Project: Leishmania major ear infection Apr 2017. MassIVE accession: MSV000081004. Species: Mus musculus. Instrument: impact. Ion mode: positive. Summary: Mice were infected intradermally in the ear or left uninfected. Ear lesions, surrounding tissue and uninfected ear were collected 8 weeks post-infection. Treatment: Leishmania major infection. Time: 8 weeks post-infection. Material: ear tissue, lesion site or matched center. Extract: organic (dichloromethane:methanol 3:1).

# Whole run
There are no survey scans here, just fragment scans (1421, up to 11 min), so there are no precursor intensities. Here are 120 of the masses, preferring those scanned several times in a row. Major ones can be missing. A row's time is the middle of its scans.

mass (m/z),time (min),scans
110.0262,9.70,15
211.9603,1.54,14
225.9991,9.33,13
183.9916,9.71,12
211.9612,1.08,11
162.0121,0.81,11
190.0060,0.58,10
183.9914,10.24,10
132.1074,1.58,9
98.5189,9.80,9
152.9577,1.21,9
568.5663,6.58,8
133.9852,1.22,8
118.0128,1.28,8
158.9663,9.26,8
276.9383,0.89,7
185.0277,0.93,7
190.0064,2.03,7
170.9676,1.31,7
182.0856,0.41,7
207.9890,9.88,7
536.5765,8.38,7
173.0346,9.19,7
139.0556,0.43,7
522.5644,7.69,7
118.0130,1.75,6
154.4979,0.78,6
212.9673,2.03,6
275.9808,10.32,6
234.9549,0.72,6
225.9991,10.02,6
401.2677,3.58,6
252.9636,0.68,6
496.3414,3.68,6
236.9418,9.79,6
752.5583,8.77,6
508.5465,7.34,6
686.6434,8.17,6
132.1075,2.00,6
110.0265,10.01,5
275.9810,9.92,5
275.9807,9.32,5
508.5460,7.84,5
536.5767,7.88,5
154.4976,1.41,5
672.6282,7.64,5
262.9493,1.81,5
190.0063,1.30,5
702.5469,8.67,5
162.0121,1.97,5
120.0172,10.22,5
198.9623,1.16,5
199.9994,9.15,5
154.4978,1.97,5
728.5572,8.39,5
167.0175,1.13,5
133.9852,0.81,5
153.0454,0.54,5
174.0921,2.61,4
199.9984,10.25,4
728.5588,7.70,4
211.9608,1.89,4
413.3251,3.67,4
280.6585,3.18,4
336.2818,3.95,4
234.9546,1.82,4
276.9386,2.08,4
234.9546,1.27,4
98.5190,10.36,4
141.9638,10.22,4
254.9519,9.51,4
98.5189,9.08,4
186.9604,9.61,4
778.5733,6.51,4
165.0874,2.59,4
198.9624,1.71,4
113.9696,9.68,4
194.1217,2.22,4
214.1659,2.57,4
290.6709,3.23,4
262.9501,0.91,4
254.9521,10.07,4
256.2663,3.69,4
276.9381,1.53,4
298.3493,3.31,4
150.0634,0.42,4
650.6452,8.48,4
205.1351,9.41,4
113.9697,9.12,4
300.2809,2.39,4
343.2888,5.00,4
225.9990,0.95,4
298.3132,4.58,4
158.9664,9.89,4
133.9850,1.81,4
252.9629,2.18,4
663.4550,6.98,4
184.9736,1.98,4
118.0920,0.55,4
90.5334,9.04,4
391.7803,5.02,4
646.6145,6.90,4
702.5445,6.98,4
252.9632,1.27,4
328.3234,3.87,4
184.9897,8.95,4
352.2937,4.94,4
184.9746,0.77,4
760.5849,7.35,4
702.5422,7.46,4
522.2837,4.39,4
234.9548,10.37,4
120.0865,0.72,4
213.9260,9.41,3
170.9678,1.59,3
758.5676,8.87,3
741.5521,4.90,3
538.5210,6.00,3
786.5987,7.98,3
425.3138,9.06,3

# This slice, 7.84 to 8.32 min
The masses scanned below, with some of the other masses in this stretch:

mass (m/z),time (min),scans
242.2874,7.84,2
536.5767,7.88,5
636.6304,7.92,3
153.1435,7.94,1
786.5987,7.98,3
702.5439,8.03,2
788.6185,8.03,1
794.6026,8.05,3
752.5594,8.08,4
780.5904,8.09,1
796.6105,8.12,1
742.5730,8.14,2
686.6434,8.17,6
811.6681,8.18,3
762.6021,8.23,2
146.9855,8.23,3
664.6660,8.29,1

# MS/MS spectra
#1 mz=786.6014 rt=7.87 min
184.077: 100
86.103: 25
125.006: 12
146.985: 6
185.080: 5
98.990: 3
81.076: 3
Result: Ion formula C44H85NO8P+; adduct and structure open. Estimated probability 0.99. Class: Glycerophospholipids.
Peak assignments:
- m/z 146.985 C4H4O4P+
- m/z 184.077 C12H10NO+

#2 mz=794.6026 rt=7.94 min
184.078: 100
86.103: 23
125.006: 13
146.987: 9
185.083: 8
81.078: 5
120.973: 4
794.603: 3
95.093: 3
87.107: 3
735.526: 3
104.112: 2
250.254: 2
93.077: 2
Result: Ion C46H85NO7P+, likely [M+H]+ of C46H84NO7P; structure open. Estimated probability 0.94. Class: Glycerophospholipids.
Peak assignments:
- m/z 184.078 C12H10NO+
- m/z 794.603 C46H85NO7P+ precursor

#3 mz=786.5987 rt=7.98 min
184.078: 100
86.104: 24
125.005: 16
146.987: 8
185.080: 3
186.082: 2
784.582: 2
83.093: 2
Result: Ion formula C44H85NO8P+; adduct and structure open. Estimated probability 0.99. Class: Glycerophospholipids.
Peak assignments:
- m/z 184.078 C12H10NO+

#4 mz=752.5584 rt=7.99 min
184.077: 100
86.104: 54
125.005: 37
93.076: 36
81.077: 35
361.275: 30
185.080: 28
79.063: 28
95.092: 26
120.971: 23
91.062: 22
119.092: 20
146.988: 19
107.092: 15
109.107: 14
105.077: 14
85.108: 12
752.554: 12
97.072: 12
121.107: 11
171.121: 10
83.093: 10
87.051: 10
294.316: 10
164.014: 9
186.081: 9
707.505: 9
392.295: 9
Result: Ion formula probably C43H79NO7P+.

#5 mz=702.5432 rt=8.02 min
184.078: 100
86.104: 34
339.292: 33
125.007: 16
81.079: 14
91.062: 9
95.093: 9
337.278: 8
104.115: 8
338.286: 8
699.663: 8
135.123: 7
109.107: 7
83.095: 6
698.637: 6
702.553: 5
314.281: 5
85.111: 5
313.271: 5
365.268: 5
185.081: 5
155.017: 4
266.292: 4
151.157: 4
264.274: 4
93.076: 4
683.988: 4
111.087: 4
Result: Ion formula probably C39H77NO7P+.
Peak assignments:
- m/z 184.078 C12H10NO+
- m/z 339.292 C21H39O3+
- m/z 365.268 C22H37O4+
- m/z 702.553 C39H77NO7P+ precursor

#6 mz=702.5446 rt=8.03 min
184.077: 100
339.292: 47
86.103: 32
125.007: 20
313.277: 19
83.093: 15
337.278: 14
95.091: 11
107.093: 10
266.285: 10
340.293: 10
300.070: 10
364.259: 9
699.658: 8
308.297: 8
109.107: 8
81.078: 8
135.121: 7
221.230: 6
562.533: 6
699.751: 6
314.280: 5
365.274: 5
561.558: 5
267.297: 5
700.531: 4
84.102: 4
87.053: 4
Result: Ion formula probably C39H77NO7P+.
Peak assignments:
- m/z 184.077 C12H10NO+
- m/z 266.285 C18H36N+
- m/z 308.297 C20H38NO+
- m/z 313.277 C19H37O3+
- m/z 339.292 C21H39O3+
- m/z 562.533 C33H73NO3P+

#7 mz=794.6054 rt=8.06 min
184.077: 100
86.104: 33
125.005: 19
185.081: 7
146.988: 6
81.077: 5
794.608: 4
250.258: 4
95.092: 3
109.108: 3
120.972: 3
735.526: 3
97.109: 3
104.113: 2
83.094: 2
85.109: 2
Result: Probably PC O-38:5, C46H84NO7P, as [M+H]+. Estimated probability 0.80.
Peak assignments:
- m/z 184.077 C12H10NO+
- m/z 794.608 C46H85NO7P+ precursor

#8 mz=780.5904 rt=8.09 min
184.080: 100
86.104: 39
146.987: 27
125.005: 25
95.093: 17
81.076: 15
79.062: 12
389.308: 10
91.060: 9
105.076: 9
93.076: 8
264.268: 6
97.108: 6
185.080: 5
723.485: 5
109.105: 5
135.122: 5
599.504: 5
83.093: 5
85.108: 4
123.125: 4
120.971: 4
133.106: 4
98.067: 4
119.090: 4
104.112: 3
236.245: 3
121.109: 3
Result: Ion formula C45H83NO7P+; adduct and structure open. Much of the strong signal is not assigned to this ion.

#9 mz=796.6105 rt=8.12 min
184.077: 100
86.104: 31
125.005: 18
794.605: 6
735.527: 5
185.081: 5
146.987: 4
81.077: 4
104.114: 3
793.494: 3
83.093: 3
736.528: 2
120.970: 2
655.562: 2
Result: Tentatively the lipid PC O-38:5 (C46H84NO7P, [M+H]+). The selected precursor is its M+2 isotope peak. Estimated probability 0.67.

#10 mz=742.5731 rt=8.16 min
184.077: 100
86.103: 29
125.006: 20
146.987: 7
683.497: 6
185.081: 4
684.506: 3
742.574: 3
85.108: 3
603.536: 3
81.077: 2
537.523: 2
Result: Ion C42H81NO7P+, likely [M+H]+ of C42H80NO7P; structure open. Estimated probability 0.81. Class: Glycerophospholipids.
Peak assignments:
- m/z 184.077 C12H10NO+
- m/z 742.574 C42H81NO7P+ precursor

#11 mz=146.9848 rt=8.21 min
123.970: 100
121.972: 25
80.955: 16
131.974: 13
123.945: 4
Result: Likely inorganic or metal-containing ion. This scan alone may not settle the call. Estimated probability 0.77.

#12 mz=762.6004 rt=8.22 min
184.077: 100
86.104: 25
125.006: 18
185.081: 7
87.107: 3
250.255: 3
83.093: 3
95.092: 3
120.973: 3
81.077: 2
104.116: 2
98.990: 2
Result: Probably PC 34:0, C42H84NO8P, as [M+H]+. Estimated probability 0.83.
Peak assignments:
- m/z 184.077 C12H10NO+

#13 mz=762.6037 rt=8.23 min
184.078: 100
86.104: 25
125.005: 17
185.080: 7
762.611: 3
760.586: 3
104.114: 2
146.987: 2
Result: Probably PC 34:0, C42H84NO8P, as [M+H]+. This scan alone may not settle the call. Estimated probability 0.77.
Peak assignments:
- m/z 184.078 C12H10NO+
- m/z 762.611 C42H85NO8P+ precursor

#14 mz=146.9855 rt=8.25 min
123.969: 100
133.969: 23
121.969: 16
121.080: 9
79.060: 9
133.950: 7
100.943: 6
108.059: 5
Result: Likely inorganic or metal-containing ion. Estimated probability 0.80.

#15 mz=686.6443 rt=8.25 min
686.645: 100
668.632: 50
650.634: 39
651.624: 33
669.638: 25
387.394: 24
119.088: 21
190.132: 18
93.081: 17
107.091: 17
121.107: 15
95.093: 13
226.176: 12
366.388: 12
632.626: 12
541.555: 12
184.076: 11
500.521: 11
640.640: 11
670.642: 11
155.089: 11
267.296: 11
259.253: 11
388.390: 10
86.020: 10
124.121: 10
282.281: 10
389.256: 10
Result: Tentatively the lipid Cer 45:4;O2 (C45H83NO3, [M+H]+).

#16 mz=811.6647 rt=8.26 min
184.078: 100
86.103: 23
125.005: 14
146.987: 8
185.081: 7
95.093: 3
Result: Ion C47H92N2O6P+, likely [M+H]+ of C47H91N2O6P; structure open. Estimated probability 0.93. Class: Sphingolipids.
Peak assignments:
- m/z 184.078 C12H10NO+

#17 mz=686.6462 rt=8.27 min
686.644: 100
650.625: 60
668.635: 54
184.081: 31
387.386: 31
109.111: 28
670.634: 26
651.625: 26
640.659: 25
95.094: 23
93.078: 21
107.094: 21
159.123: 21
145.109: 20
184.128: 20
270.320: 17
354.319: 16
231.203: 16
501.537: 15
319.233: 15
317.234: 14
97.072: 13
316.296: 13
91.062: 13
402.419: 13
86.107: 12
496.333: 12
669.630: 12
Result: Ion formula probably C45H84NO3+.

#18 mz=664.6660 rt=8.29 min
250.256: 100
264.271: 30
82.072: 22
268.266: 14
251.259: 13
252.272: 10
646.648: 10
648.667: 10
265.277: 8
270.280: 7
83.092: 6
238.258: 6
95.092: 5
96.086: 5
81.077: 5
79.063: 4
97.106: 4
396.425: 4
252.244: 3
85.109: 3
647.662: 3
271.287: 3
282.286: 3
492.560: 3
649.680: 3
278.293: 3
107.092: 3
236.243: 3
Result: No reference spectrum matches. Candidate ion formulas, none certain: C43H86NO3+, score 0.29.

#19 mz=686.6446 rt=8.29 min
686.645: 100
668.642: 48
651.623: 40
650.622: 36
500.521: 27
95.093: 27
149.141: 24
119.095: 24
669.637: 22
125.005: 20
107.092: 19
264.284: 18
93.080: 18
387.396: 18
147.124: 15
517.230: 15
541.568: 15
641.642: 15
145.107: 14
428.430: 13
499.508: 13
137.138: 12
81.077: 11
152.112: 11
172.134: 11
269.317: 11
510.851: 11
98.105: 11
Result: Ion formula probably C45H84NO3+.

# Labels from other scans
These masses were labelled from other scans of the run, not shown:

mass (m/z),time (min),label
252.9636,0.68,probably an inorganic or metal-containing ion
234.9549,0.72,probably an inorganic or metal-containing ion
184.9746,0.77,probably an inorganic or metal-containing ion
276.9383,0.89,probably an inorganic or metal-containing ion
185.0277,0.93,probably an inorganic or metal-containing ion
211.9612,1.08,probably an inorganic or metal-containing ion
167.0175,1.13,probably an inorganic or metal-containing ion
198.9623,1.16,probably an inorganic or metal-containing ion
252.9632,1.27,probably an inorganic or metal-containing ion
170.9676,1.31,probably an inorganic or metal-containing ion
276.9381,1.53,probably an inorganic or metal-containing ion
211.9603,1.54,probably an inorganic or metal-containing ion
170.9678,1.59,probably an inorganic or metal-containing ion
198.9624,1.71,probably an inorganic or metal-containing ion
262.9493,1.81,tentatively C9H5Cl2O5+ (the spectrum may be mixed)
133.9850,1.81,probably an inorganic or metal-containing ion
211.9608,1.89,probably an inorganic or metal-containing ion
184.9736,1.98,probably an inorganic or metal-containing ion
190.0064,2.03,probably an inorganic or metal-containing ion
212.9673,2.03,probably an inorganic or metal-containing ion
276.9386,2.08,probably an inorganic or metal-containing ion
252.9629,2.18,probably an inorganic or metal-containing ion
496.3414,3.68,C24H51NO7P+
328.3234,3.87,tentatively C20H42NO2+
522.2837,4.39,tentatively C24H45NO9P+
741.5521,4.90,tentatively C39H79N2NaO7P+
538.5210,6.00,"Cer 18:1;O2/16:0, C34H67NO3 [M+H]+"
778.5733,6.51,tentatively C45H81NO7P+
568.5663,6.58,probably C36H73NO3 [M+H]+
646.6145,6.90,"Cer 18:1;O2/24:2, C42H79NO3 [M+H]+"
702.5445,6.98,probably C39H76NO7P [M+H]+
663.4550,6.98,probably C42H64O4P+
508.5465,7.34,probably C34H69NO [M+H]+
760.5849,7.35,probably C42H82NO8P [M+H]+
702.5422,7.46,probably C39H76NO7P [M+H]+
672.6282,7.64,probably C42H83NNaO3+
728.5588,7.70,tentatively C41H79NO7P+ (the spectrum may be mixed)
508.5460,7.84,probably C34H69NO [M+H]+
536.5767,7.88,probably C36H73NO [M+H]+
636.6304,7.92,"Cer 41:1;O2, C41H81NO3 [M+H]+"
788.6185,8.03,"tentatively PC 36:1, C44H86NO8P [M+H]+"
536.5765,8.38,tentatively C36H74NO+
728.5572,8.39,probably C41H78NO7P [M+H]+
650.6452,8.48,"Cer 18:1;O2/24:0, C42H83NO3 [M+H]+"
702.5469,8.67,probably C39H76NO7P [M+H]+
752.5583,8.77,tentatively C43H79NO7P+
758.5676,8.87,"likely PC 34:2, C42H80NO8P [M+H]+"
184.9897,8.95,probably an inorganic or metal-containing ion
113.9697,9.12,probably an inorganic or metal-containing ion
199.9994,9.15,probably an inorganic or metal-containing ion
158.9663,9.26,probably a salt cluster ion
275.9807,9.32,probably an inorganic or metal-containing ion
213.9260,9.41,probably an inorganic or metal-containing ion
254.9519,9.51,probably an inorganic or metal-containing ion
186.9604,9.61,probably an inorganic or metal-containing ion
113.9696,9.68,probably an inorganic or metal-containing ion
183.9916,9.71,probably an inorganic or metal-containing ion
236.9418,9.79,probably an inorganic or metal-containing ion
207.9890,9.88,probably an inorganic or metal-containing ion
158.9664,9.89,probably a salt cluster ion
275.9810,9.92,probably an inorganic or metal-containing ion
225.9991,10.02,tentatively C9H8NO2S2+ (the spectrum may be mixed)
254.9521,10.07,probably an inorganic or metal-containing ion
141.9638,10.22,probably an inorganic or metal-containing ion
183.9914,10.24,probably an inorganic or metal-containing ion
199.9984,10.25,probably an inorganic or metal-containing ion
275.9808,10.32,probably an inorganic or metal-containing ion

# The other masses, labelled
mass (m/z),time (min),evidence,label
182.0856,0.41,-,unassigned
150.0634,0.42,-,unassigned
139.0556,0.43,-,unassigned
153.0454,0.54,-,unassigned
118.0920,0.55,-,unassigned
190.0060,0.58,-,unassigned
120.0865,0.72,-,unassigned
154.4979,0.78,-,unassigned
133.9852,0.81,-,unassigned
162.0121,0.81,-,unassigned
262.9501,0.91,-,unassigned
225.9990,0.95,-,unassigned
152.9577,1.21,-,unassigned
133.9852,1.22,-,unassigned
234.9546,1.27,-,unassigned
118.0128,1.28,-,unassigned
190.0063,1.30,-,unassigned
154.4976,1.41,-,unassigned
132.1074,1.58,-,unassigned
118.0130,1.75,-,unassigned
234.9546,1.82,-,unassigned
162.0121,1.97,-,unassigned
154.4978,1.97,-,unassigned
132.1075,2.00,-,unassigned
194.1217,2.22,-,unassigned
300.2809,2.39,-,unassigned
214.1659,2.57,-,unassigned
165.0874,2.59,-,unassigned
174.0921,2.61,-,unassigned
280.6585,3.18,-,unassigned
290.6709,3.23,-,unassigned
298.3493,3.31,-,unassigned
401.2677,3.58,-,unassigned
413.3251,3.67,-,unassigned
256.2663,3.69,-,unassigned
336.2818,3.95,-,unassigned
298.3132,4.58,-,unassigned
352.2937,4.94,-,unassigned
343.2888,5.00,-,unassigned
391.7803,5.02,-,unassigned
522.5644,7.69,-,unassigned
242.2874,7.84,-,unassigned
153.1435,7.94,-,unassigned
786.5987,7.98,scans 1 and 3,C44H85NO8P+
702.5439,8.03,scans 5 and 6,tentatively C39H77NO7P+
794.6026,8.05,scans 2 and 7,"likely PC O-38:5, C46H84NO7P [M+H]+"
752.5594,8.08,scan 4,tentatively C43H79NO7P+
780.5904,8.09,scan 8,probably C45H83NO7P+ (the spectrum may be mixed)
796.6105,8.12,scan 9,perhaps an isotope peak of C46H85NO7P+
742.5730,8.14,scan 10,probably C42H80NO7P [M+H]+
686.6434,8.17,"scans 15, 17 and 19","tentatively Cer 45:4;O2, C45H83NO3 [M+H]+"
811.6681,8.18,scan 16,probably C47H91N2O6P [M+H]+
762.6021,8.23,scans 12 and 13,"likely PC 34:0, C42H84NO8P [M+H]+"
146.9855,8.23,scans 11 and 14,probably an inorganic or metal-containing ion
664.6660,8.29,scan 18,unassigned
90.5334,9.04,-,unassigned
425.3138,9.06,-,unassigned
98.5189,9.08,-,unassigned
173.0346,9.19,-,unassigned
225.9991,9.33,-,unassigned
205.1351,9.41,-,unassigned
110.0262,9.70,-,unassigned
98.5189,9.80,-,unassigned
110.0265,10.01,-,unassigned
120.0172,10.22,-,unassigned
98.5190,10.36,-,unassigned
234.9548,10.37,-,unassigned